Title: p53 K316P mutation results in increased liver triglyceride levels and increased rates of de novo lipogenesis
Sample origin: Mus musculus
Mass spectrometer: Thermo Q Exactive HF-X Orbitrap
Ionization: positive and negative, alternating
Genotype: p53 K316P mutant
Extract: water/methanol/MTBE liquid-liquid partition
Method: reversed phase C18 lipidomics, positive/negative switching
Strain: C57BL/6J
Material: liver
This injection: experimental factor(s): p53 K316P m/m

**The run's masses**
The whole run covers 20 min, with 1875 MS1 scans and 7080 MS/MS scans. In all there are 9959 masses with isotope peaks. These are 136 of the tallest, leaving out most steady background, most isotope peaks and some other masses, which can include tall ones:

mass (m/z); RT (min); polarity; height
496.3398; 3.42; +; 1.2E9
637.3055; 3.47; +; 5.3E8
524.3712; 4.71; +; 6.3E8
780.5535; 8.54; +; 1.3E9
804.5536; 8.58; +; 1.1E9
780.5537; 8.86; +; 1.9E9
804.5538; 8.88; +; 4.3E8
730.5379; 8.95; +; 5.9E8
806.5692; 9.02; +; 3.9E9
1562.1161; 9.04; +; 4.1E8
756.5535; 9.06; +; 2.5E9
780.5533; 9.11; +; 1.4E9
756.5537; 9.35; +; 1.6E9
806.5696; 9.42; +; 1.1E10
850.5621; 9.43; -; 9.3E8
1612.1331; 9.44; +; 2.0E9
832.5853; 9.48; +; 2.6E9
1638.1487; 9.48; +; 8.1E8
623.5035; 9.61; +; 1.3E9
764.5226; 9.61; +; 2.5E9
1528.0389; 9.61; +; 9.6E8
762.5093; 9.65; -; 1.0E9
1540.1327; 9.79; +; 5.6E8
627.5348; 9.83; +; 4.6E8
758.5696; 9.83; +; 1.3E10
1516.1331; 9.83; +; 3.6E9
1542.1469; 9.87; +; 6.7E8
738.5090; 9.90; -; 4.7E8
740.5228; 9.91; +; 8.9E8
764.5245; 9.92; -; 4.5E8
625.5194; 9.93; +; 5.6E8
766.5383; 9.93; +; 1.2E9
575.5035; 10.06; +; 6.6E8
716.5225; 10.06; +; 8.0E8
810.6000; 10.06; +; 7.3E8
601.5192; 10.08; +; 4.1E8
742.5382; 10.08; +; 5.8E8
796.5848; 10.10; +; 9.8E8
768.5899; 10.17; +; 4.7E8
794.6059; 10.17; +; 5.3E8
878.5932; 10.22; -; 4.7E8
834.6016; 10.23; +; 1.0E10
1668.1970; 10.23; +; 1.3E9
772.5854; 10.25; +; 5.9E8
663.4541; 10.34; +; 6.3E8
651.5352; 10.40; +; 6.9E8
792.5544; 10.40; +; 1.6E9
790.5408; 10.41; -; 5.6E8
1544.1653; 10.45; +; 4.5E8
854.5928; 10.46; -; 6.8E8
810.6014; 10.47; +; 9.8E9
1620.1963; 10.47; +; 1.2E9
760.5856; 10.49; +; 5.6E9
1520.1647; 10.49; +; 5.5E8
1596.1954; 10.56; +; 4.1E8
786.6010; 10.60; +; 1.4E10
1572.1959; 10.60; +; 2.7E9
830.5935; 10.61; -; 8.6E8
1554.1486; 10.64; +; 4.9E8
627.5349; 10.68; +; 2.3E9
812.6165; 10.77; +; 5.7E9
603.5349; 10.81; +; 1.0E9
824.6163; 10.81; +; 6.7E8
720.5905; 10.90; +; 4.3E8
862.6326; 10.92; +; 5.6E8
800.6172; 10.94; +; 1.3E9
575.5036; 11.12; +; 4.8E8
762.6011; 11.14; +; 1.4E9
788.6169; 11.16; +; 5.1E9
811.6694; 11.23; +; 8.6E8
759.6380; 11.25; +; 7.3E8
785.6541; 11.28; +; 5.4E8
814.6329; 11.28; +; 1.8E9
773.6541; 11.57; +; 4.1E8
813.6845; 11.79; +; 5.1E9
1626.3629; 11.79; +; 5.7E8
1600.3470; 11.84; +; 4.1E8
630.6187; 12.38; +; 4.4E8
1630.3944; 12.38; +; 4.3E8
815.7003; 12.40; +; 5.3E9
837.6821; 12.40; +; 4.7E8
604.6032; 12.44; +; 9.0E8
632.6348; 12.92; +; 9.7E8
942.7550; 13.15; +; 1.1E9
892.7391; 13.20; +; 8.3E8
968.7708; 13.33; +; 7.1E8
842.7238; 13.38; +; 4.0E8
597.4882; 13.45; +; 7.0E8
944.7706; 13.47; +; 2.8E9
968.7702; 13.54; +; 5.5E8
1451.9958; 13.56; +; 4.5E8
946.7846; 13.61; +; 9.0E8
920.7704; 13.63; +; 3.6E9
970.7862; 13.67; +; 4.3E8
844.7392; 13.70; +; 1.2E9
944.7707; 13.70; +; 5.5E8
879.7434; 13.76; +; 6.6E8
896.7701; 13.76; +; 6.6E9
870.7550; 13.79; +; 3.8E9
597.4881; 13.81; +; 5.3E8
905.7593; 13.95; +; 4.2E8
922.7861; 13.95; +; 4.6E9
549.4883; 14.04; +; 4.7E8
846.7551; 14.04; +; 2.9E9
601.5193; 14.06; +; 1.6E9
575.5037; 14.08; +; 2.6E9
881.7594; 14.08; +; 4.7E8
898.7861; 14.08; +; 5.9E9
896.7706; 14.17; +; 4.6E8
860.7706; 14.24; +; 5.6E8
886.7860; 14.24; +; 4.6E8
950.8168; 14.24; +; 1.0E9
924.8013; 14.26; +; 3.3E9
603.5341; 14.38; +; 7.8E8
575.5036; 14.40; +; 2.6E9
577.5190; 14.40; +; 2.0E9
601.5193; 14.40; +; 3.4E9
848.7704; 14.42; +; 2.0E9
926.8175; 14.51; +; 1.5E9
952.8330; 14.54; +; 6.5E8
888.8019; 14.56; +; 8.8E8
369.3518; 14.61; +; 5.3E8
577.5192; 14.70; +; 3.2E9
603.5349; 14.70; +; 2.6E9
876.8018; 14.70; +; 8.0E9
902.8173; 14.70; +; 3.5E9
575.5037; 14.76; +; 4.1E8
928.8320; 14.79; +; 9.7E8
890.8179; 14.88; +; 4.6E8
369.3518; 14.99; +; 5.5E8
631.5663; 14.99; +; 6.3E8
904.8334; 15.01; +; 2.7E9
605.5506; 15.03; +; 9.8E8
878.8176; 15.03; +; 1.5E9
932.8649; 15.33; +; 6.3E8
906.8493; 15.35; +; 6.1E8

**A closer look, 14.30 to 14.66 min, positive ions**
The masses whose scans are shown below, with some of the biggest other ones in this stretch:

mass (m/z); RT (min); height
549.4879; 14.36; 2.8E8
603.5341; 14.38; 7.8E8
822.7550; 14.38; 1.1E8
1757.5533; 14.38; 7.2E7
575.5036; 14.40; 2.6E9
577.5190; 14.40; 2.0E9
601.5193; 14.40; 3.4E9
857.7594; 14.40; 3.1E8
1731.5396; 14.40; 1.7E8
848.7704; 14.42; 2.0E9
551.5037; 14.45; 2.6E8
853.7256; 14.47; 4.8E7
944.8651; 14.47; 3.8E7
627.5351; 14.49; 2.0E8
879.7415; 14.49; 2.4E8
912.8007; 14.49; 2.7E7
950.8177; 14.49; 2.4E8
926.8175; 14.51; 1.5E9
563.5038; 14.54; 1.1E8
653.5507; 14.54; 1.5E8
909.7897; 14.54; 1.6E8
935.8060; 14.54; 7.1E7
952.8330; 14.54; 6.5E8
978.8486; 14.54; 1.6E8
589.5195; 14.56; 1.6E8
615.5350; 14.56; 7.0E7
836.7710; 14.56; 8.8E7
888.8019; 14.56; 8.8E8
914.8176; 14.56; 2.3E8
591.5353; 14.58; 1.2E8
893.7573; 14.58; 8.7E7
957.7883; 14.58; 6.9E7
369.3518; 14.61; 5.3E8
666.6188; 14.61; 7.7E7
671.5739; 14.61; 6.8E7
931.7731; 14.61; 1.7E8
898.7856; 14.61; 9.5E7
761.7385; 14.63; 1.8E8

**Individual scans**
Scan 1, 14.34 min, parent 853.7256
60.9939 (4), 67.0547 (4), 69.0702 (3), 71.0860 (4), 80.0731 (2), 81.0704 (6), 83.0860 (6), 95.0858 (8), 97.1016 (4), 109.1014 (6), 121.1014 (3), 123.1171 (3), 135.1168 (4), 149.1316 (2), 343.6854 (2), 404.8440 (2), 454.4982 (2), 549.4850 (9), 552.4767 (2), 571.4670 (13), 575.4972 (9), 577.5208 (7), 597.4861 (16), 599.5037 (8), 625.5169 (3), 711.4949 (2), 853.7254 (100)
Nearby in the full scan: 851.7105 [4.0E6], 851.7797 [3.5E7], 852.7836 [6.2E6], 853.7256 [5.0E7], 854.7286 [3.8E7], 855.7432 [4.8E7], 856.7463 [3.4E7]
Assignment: Likely formula C53H98O6 ([M+Na]+, ion C53H98NaO6+). Class: Glycerolipids.
Annotated peaks: 853.7254 C53H98NaO6+ precursor | 625.5169 C39H70NaO4+ | 597.4861 C37H66NaO4+ | 549.4850 C33H66NaO4+ | 135.1168 C10H15+ | 123.1171 C9H15+ | 121.1014 C9H13+ | 109.1014 C8H13+ | 97.1016 C7H13+ | 95.0858 C7H11+ | 83.0860 C6H11+ | 81.0704 C6H9+ | 71.0860 C5H11+ | 69.0702 C5H9+ | 67.0547 C5H7+

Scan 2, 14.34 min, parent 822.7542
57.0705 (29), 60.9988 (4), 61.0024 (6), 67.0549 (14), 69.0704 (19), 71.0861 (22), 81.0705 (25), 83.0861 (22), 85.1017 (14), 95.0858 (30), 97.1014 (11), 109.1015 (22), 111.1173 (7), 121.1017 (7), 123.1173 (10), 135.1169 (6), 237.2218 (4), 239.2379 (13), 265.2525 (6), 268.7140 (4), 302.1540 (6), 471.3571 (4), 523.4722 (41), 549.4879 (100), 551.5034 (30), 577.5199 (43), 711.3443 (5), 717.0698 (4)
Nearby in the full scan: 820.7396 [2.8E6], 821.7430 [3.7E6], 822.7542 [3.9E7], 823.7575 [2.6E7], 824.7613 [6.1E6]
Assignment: Lipid: TG 48:1 (C51H96O6, [M+NH4]+).
Annotated peaks: 577.5199 C37H69O4+ | 551.5034 C35H67O4+ | 549.4879 C35H65O4+ | 523.4722 C33H63O4+ | 265.2525 C18H33O+ | 239.2379 C16H31O+ | 237.2218 C16H29O+ | 135.1169 C10H15+ | 123.1173 C9H15+ | 121.1017 C9H13+ | 111.1173 C8H15+ | 109.1015 C8H13+ | 97.1014 C7H13+ | 95.0858 C7H11+ | 85.1017 C6H13+ | 83.0861 C6H11+ | 81.0705 C6H9+ | 71.0861 C5H11+ | 69.0704 C5H9+ | 67.0549 C5H7+ | 57.0705 C4H9+

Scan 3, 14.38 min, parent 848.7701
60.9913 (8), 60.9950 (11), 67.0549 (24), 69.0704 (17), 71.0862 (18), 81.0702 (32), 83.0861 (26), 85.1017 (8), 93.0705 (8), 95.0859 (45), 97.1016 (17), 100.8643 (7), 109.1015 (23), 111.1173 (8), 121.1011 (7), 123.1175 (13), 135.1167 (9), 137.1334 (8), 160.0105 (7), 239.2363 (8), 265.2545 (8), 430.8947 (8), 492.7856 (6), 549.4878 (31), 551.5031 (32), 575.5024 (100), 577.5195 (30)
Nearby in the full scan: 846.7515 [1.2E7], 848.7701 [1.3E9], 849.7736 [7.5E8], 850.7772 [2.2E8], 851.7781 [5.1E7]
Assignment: Comes out with scan 1, and together they fit one molecule, C53H98O6, as [M+Na]+ there and [M+NH4]+ here. triacylglycerol; TG 50:2; C53H98O6; [M+NH4]+.
Annotated peaks: 577.5195 C37H69O4+ | 551.5031 C35H67O4+ | 549.4878 C35H65O4+ | 265.2545 C18H33O+ | 137.1334 C10H17+ | 135.1167 C10H15+ | 123.1175 C9H15+ | 121.1011 C9H13+ | 111.1173 C8H15+ | 109.1015 C8H13+ | 97.1016 C7H13+ | 95.0859 C7H11+ | 93.0705 C7H9+ | 85.1017 C6H13+ | 83.0861 C6H11+ | 81.0702 C6H9+ | 71.0862 C5H11+ | 69.0704 C5H9+ | 67.0549 C5H7+ | 60.9913 CHO3+

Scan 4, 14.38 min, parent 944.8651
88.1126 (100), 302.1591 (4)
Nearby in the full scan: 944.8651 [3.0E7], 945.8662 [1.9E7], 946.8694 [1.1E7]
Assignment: Ion formula C60H114NO6+; adduct and structure open.

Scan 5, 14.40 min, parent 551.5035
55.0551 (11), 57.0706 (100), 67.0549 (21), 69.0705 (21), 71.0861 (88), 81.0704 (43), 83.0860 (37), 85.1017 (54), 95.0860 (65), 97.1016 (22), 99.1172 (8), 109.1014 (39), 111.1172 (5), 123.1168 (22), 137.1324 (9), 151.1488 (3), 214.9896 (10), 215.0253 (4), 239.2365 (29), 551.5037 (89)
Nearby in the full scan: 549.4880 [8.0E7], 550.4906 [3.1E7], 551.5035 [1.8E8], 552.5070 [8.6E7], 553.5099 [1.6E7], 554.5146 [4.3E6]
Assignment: Comes out with scan 3, whose fragments include this mass, so it may be a piece broken off in the ion source. Without that clue: Ion formula C35H67O4+; adduct and structure open. Class: Glycerolipids.
Annotated peaks: 551.5037 C35H67O4+ precursor | 137.1324 C10H17+ | 123.1168 C9H15+ | 111.1172 C8H15+ | 109.1014 C8H13+ | 99.1172 C7H15+ | 97.1016 C7H13+ | 95.0860 C7H11+ | 85.1017 C6H13+ | 83.0860 C6H11+ | 81.0704 C6H9+ | 71.0861 C5H11+ | 69.0705 C5H9+ | 67.0549 C5H7+ | 57.0706 C4H9+ | 55.0551 C4H7+

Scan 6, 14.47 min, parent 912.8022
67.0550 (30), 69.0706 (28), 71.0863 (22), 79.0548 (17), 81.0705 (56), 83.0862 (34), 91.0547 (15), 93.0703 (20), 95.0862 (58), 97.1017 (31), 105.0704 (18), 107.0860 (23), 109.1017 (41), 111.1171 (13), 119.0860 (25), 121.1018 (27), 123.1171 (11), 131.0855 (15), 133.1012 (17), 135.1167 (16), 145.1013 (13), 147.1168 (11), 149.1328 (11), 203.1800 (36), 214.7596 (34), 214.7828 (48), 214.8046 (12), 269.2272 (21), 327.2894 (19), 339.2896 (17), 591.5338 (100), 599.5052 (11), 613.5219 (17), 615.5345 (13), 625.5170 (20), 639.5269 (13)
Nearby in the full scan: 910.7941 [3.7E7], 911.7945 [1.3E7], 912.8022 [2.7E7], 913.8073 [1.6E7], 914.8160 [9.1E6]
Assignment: [M+NH4]+ of TG 55:5, C58H102O6 (rule-based lipid annotation).
Annotated peaks: 639.5269 C41H69NO4+• | 615.5345 C40H71O4+ | 613.5219 C40H69O4+ | 599.5052 C39H67O4+ | 339.2896 C21H39O3+ | 327.2894 C20H39O3+ | 269.2272 C20H29+ | 203.1800 C15H23+ | 149.1328 C11H17+ | 147.1168 C11H15+ | 145.1013 C11H13+ | 135.1167 C10H15+ | 133.1012 C10H13+ | 131.0855 C10H11+ | 123.1171 C9H15+ | 121.1018 C9H13+ | 119.0860 C9H11+ | 111.1171 C8H15+ | 109.1017 C8H13+ | 107.0860 C8H11+ | 105.0704 C8H9+ | 97.1017 C7H13+ | 95.0862 C7H11+ | 93.0703 C7H9+ | 91.0547 C7H7+ | 83.0862 C6H11+ | 81.0705 C6H9+ | 79.0548 C6H7+ | 71.0863 C5H11+ | 69.0706 C5H9+ | 67.0550 C5H7+

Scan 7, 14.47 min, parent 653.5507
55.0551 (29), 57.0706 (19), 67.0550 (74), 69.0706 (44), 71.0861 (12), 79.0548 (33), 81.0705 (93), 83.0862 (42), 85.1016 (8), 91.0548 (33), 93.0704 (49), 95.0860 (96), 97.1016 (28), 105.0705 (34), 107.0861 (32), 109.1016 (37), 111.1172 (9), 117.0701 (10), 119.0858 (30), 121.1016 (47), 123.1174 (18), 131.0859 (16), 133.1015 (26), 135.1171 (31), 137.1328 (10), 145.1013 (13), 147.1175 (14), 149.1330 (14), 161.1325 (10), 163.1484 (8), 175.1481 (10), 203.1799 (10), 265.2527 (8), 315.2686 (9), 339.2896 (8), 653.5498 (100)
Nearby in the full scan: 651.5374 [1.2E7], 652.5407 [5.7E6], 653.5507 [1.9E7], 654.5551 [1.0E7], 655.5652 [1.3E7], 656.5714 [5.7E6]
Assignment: Ion formula C43H73O4+; adduct and structure open.
Annotated peaks: 653.5498 C43H73O4+ precursor | 339.2896 C21H39O3+ | 315.2686 C22H35O+ | 265.2527 C18H33O+ | 203.1799 C15H23+ | 175.1481 C13H19+ | 163.1484 C12H19+ | 161.1325 C12H17+ | 149.1330 C11H17+ | 147.1175 C11H15+ | 145.1013 C11H13+ | 137.1328 C10H17+ | 135.1171 C10H15+ | 133.1015 C10H13+ | 131.0859 C10H11+ | 123.1174 C9H15+ | 121.1016 C9H13+ | 119.0858 C9H11+ | 117.0701 C9H9+ | 111.1172 C8H15+ | 109.1016 C8H13+ | 107.0861 C8H11+ | 105.0705 C8H9+ | 97.1016 C7H13+ | 95.0860 C7H11+ | 93.0704 C7H9+ | 91.0548 C7H7+ | 85.1016 C6H13+ | 83.0862 C6H11+ | 81.0705 C6H9+ | 79.0548 C6H7+ | 71.0861 C5H11+ | 69.0706 C5H9+ | 67.0550 C5H7+ | 57.0706 C4H9+ | 55.0551 C4H7+

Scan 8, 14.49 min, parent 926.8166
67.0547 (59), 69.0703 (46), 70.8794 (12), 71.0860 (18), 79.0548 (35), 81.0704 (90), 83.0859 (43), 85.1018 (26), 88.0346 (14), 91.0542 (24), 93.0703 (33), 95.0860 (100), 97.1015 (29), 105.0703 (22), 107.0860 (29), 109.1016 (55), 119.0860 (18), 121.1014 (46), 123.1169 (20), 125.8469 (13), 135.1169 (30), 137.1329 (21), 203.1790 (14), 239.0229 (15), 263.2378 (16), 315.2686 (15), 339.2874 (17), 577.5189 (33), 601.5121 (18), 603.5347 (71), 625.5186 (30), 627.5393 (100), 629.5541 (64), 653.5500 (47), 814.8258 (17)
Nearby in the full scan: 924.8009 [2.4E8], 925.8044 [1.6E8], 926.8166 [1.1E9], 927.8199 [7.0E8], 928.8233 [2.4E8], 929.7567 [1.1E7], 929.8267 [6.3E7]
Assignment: [M+NH4]+ of TG 56:5, C59H104O6 (rule-based lipid annotation).
Annotated peaks: 653.5500 C43H73O4+ | 629.5541 C41H73O4+ | 627.5393 C41H71O4+ | 625.5186 C41H69O4+ | 603.5347 C39H71O4+ | 577.5189 C37H69O4+ | 315.2686 C22H35O+ | 263.2378 C18H31O+ | 137.1329 C10H17+ | 135.1169 C10H15+ | 123.1169 C9H15+ | 121.1014 C9H13+ | 119.0860 C9H11+ | 109.1016 C8H13+ | 107.0860 C8H11+ | 105.0703 C8H9+ | 97.1015 C7H13+ | 95.0860 C7H11+ | 93.0703 C7H9+ | 91.0542 C7H7+ | 85.1018 C6H13+ | 83.0859 C6H11+ | 81.0704 C6H9+ | 79.0548 C6H7+ | 71.0860 C5H11+ | 69.0703 C5H9+ | 67.0547 C5H7+

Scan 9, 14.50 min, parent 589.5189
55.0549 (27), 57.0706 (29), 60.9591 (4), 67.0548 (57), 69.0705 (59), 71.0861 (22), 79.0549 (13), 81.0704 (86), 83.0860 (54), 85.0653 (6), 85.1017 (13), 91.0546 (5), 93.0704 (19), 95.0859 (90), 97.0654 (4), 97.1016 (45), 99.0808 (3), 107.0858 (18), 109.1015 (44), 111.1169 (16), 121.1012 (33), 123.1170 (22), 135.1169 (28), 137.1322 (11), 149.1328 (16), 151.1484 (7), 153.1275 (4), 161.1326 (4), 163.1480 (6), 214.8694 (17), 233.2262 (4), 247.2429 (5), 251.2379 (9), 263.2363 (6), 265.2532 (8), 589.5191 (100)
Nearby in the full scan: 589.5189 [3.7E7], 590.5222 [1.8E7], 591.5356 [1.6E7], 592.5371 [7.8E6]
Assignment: Ion formula C38H69O4+; adduct and structure open. Class: Glycerolipids.
Annotated peaks: 589.5191 C38H69O4+ precursor | 265.2532 C18H33O+ | 251.2379 C17H31O+ | 247.2429 C18H31+ | 233.2262 C17H29+ | 163.1480 C12H19+ | 161.1326 C12H17+ | 153.1275 C10H17O+ | 151.1484 C11H19+ | 149.1328 C11H17+ | 137.1322 C10H17+ | 135.1169 C10H15+ | 123.1170 C9H15+ | 121.1012 C9H13+ | 111.1169 C8H15+ | 109.1015 C8H13+ | 107.0858 C8H11+ | 97.1016 C7H13+ | 97.0654 C6H9O+ | 95.0859 C7H11+ | 93.0704 C7H9+ | 91.0546 C7H7+ | 85.1017 C6H13+ | 85.0653 C5H9O+ | 83.0860 C6H11+ | 81.0704 C6H9+ | 79.0549 C6H7+ | 71.0861 C5H11+ | 69.0705 C5H9+ | 67.0548 C5H7+ | 57.0706 C4H9+ | 55.0549 C4H7+

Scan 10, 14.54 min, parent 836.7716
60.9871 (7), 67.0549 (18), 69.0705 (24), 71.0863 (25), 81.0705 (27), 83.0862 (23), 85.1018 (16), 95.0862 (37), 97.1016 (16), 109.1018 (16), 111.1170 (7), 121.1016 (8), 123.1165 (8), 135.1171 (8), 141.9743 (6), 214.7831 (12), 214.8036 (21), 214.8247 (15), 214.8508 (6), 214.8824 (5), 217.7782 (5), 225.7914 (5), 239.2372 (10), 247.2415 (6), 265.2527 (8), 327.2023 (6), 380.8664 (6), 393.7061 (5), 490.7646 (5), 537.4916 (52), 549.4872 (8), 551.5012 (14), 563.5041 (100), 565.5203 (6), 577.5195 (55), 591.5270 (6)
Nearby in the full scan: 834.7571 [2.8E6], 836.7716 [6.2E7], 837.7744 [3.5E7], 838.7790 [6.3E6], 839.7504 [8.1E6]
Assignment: Level 3: TG 49:1 | C52H98O6 | [M+NH4]+.
Annotated peaks: 577.5195 C37H69O4+ | 565.5203 C36H69O4+ | 563.5041 C36H67O4+ | 549.4872 C35H65O4+ | 537.4916 C34H65O4+ | 265.2527 C18H33O+ | 239.2372 C16H31O+ | 135.1171 C10H15+ | 123.1165 C9H15+ | 121.1016 C9H13+ | 111.1170 C8H15+ | 109.1018 C8H13+ | 97.1016 C7H13+ | 95.0862 C7H11+ | 85.1018 C6H13+ | 83.0862 C6H11+ | 81.0705 C6H9+ | 71.0863 C5H11+ | 69.0705 C5H9+ | 67.0549 C5H7+

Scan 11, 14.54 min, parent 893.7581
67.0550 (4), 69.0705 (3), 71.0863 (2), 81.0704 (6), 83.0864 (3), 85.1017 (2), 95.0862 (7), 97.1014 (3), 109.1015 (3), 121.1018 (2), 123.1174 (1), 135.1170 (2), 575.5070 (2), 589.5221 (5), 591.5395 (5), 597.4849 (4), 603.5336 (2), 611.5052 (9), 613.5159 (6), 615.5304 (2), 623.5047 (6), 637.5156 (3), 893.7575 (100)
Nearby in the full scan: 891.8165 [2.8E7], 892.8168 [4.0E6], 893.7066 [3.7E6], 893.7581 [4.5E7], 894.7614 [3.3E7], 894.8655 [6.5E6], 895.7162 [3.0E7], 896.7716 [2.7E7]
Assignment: Ion formula probably C56H102NaO6+.
Annotated peaks: 893.7575 C56H102NaO6+ precursor | 623.5047 C39H68NaO4+ | 603.5336 C37H72NaO4+ | 597.4849 C37H66NaO4+ | 591.5395 C38H71O4+ | 589.5221 C38H69O4+ | 575.5070 C37H67O4+ | 135.1170 C10H15+ | 123.1174 C9H15+ | 121.1018 C9H13+ | 109.1015 C8H13+ | 97.1014 C7H13+ | 95.0862 C7H11+ | 85.1017 C6H13+ | 83.0864 C6H11+ | 81.0704 C6H9+ | 71.0863 C5H11+ | 69.0705 C5H9+ | 67.0550 C5H7+

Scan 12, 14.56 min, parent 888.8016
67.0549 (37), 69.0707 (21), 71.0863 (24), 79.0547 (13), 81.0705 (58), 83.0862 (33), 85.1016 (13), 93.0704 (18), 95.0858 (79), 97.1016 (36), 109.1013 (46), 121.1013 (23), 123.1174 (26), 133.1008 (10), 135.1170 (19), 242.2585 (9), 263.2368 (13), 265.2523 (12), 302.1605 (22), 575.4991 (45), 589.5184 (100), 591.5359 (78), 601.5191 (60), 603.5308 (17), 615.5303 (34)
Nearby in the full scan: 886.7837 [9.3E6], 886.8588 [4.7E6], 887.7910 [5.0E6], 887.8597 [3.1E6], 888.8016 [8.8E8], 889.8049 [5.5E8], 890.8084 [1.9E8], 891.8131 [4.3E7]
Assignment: Ion formula C56H106NO6+; adduct and structure open.
Annotated peaks: 601.5191 C39H69O4+ | 591.5359 C38H71O4+ | 589.5184 C38H69O4+ | 302.1605 C14H24NO6+ | 265.2523 C18H33O+ | 263.2368 C18H31O+ | 135.1170 C10H15+ | 133.1008 C10H13+ | 123.1174 C9H15+ | 121.1013 C9H13+ | 109.1013 C8H13+ | 97.1016 C7H13+ | 95.0858 C7H11+ | 93.0704 C7H9+ | 85.1016 C6H13+ | 83.0862 C6H11+ | 81.0705 C6H9+ | 79.0547 C6H7+ | 71.0863 C5H11+ | 69.0707 C5H9+ | 67.0549 C5H7+

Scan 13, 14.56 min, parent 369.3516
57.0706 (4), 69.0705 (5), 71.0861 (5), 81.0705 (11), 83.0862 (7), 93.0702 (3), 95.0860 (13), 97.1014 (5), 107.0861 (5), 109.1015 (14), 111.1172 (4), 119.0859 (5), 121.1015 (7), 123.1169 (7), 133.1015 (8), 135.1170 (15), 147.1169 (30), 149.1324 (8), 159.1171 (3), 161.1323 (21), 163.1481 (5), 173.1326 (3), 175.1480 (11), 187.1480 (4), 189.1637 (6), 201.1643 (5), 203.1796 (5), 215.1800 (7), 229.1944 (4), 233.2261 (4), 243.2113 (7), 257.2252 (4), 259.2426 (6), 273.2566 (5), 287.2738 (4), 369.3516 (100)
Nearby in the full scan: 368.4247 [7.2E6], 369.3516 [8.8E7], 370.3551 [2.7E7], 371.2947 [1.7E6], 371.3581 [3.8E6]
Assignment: Ion formula C27H45+; adduct and structure open. Class: Steroids and steroid derivatives. May be an in-source fragment.
Annotated peaks: 369.3516 C27H45+ precursor | 287.2738 C21H35+ loss of C6H10 | 259.2426 C19H31+ | 243.2113 C18H27+ | 215.1800 C16H23+ | 203.1796 C15H23+ | 201.1643 C15H21+ | 189.1637 C14H21+ | 187.1480 C14H19+ | 175.1480 C13H19+ | 173.1326 C13H17+ | 163.1481 C12H19+ | 161.1323 C12H17+ | 159.1171 C12H15+ | 149.1324 C11H17+ | 147.1169 C11H15+ | 135.1170 C10H15+ | 133.1015 C10H13+ | 123.1169 C9H15+ | 121.1015 C9H13+ | 119.0859 C9H11+ | 111.1172 C8H15+ | 109.1015 C8H13+ | 107.0861 C8H11+ | 97.1014 C7H13+ | 95.0860 C7H11+ | 93.0702 C7H9+ | 83.0862 C6H11+ | 81.0705 C6H9+ | 71.0861 C5H11+ | 69.0705 C5H9+ | 57.0706 C4H9+

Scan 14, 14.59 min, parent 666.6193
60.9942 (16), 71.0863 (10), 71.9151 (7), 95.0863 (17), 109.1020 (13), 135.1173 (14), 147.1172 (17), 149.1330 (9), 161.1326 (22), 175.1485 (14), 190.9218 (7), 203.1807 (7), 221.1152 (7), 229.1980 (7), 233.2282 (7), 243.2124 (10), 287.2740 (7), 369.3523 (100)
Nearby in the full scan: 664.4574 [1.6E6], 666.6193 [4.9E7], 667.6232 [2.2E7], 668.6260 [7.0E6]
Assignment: [M+NH4]+ of CE 18:2, C45H76O2 (rule-based lipid annotation).
Annotated peaks: 369.3523 C27H45+ | 287.2740 C21H35+ | 243.2124 C18H27+ | 233.2282 C17H29+ | 203.1807 C15H23+ | 175.1485 C13H19+ | 161.1326 C12H17+ | 149.1330 C11H17+ | 147.1172 C11H15+ | 135.1173 C10H15+ | 109.1020 C8H13+ | 95.0863 C7H11+ | 71.0863 C5H11+

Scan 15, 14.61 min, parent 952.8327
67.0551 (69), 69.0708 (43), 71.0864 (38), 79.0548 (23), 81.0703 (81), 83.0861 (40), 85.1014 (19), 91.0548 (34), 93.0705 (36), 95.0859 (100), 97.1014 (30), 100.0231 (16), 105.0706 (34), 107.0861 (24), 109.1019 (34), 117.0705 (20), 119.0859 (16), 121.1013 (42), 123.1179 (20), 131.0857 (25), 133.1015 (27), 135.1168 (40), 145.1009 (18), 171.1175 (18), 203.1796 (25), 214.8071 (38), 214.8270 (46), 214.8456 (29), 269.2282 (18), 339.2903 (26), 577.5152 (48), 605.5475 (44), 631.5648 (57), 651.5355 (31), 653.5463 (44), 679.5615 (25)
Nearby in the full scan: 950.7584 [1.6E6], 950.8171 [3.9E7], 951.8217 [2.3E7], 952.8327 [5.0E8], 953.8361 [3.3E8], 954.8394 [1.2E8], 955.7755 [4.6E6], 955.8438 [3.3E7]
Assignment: Ion formula probably C61H110NO6+.
Annotated peaks: 651.5355 C43H71O4+ | 339.2903 C21H39O3+ | 269.2282 C20H29+ | 203.1796 C15H23+ | 171.1175 C13H15+ | 145.1009 C11H13+ | 135.1168 C10H15+ | 133.1015 C10H13+ | 131.0857 C10H11+ | 123.1179 C9H15+ | 121.1013 C9H13+ | 119.0859 C9H11+ | 117.0705 C9H9+ | 109.1019 C8H13+ | 107.0861 C8H11+ | 105.0706 C8H9+ | 97.1014 C7H13+ | 95.0859 C7H11+ | 93.0705 C7H9+ | 91.0548 C7H7+ | 85.1014 C6H13+ | 83.0861 C6H11+ | 81.0703 C6H9+ | 79.0548 C6H7+ | 71.0864 C5H11+ | 69.0708 C5H9+ | 67.0551 C5H7+

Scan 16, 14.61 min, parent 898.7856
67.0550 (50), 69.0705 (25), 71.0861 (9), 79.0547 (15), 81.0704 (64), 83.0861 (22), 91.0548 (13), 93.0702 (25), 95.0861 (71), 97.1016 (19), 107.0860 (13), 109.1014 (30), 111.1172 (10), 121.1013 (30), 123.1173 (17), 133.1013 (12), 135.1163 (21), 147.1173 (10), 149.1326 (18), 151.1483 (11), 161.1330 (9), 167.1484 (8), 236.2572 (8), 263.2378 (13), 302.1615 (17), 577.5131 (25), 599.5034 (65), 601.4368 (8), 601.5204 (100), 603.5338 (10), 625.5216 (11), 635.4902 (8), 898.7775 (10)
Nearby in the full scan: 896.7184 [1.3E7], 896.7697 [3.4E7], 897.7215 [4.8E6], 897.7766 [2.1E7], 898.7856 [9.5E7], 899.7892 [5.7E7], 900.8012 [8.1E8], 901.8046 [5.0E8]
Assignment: Lipid: TG 54:5 (C57H100O6, [M+NH4]+).
Annotated peaks: 625.5216 C41H69O4+ | 601.5204 C39H69O4+ | 599.5034 C39H67O4+ | 302.1615 C14H24NO6+ | 263.2378 C18H31O+ | 161.1330 C12H17+ | 151.1483 C11H19+ | 149.1326 C11H17+ | 147.1173 C11H15+ | 135.1163 C10H15+ | 133.1013 C10H13+ | 123.1173 C9H15+ | 121.1013 C9H13+ | 111.1172 C8H15+ | 109.1014 C8H13+ | 107.0860 C8H11+ | 97.1016 C7H13+ | 95.0861 C7H11+ | 93.0702 C7H9+ | 91.0548 C7H7+ | 83.0861 C6H11+ | 81.0704 C6H9+ | 79.0547 C6H7+ | 71.0861 C5H11+ | 69.0705 C5H9+ | 67.0550 C5H7+

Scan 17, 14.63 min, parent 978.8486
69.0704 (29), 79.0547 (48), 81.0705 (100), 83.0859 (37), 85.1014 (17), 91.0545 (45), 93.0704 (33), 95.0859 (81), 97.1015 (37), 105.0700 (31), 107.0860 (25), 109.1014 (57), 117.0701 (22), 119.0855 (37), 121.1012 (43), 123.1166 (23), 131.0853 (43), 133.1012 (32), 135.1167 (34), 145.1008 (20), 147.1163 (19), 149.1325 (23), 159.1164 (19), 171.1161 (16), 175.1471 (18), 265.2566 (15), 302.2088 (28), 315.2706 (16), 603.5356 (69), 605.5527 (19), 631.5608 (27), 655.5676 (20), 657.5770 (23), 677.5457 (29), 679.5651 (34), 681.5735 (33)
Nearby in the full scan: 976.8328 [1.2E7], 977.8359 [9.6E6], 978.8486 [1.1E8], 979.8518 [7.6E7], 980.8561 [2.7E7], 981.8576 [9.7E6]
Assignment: Ion formula C63H112NO6+; adduct and structure open.
Annotated peaks: 681.5735 C44H75NO4+• | 655.5676 C43H75O4+ | 605.5527 C39H73O4+ | 603.5356 C39H71O4+ | 315.2706 C22H35O+ | 149.1325 C11H17+ | 145.1008 C11H13+ | 135.1167 C10H15+ | 133.1012 C10H13+ | 131.0853 C10H11+ | 123.1166 C9H15+ | 121.1012 C9H13+ | 119.0855 C9H11+ | 117.0701 C9H9+ | 109.1014 C8H13+ | 107.0860 C8H11+ | 105.0700 C8H9+ | 97.1015 C7H13+ | 95.0859 C7H11+ | 93.0704 C7H9+ | 91.0545 C7H7+ | 85.1014 C6H13+ | 83.0859 C6H11+ | 81.0705 C6H9+ | 79.0547 C6H7+ | 69.0704 C5H9+

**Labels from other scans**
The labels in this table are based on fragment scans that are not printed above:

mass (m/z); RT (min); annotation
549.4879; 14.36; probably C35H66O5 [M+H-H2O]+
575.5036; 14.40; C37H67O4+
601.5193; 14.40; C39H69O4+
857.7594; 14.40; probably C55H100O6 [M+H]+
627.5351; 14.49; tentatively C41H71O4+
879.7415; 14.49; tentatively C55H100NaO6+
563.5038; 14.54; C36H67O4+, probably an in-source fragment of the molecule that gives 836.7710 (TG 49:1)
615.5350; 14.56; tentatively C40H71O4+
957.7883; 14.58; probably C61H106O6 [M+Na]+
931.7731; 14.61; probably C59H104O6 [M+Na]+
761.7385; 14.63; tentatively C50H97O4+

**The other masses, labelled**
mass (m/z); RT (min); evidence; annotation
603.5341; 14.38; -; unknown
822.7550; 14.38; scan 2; TG 48:1, C51H96O6 [M+NH4]+
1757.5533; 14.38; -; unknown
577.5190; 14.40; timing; probably an in-source fragment of the molecule that gives 848.7704 (TG 50:2)
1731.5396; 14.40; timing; probably [2M+NH4]+ of the molecule that gives 857.7594 (C55H100O6)
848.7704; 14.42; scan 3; TG 50:2, C53H98O6 [M+NH4]+
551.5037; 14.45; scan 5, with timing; C35H67O4+, probably an in-source fragment of the molecule that gives 848.7704 (TG 50:2)
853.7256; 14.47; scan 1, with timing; probably [M+Na]+ of the molecule that gives 848.7704 (TG 50:2)
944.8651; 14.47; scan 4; C60H114NO6+
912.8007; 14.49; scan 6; TG 55:5, C58H102O6 [M+NH4]+
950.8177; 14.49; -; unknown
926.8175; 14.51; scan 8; TG 56:5, C59H104O6 [M+NH4]+
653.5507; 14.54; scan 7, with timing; C43H73O4+, probably an in-source fragment of the molecule that gives 926.8175 (TG 56:5)
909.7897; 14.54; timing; probably [M+H]+ of the molecule that gives 926.8175 (TG 56:5)
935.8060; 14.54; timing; probably [M+H]+ of the molecule that gives 957.7883 (C61H106O6)
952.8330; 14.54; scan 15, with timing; probably [M+NH4]+ of the molecule that gives 957.7883 (C61H106O6)
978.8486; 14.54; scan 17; C63H112NO6+
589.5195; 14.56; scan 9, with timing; C38H69O4+, probably an in-source fragment of the molecule that gives 888.8019 (C56H106NO6+)
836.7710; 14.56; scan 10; TG 49:1, C52H98O6 [M+NH4]+
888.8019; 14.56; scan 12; C56H106NO6+
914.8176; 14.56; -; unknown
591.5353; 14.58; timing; probably an in-source fragment of the molecule that gives 888.8019 (C56H106NO6+)
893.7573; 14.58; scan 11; tentatively C56H102NaO6+
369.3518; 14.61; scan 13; C27H45+
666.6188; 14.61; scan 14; CE 18:2, C45H76O2 [M+NH4]+
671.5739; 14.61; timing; probably [M+Na]+ of the molecule that gives 666.6188 (CE 18:2)
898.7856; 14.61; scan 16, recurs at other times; TG 54:5, C57H100O6 [M+NH4]+ (perhaps background, or a peak's tail)

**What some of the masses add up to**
- At 14.40 min, 2 masses probably come from one molecule, C55H100O6: 857.7594 [M+H]+ and 1731.5396 [2M+NH4]+.
- At 14.42 min, 4 masses probably come from one molecule, TG 50:2 (C53H98O6): 848.7704 [M+NH4]+, 853.7256 [M+Na]+, 551.5037 fragment and 577.5190 fragment.
- At 14.51 min, 3 masses probably come from one molecule, TG 56:5 (C59H104O6): 926.8175 [M+NH4]+, 909.7897 [M+H]+ and 653.5507 fragment.
- At 14.56 min, 2 masses probably come from one molecule, TG 49:1 (C52H98O6): 836.7710 [M+NH4]+ and 563.5038 fragment.
- At 14.58 min, 3 masses probably come from one molecule, C61H106O6: 957.7883 [M+Na]+, 935.8060 [M+H]+ and 952.8330 [M+NH4]+.
- At 14.61 min, 2 masses probably come from one molecule, CE 18:2 (C45H76O2): 666.6188 [M+NH4]+ and 671.5739 [M+Na]+.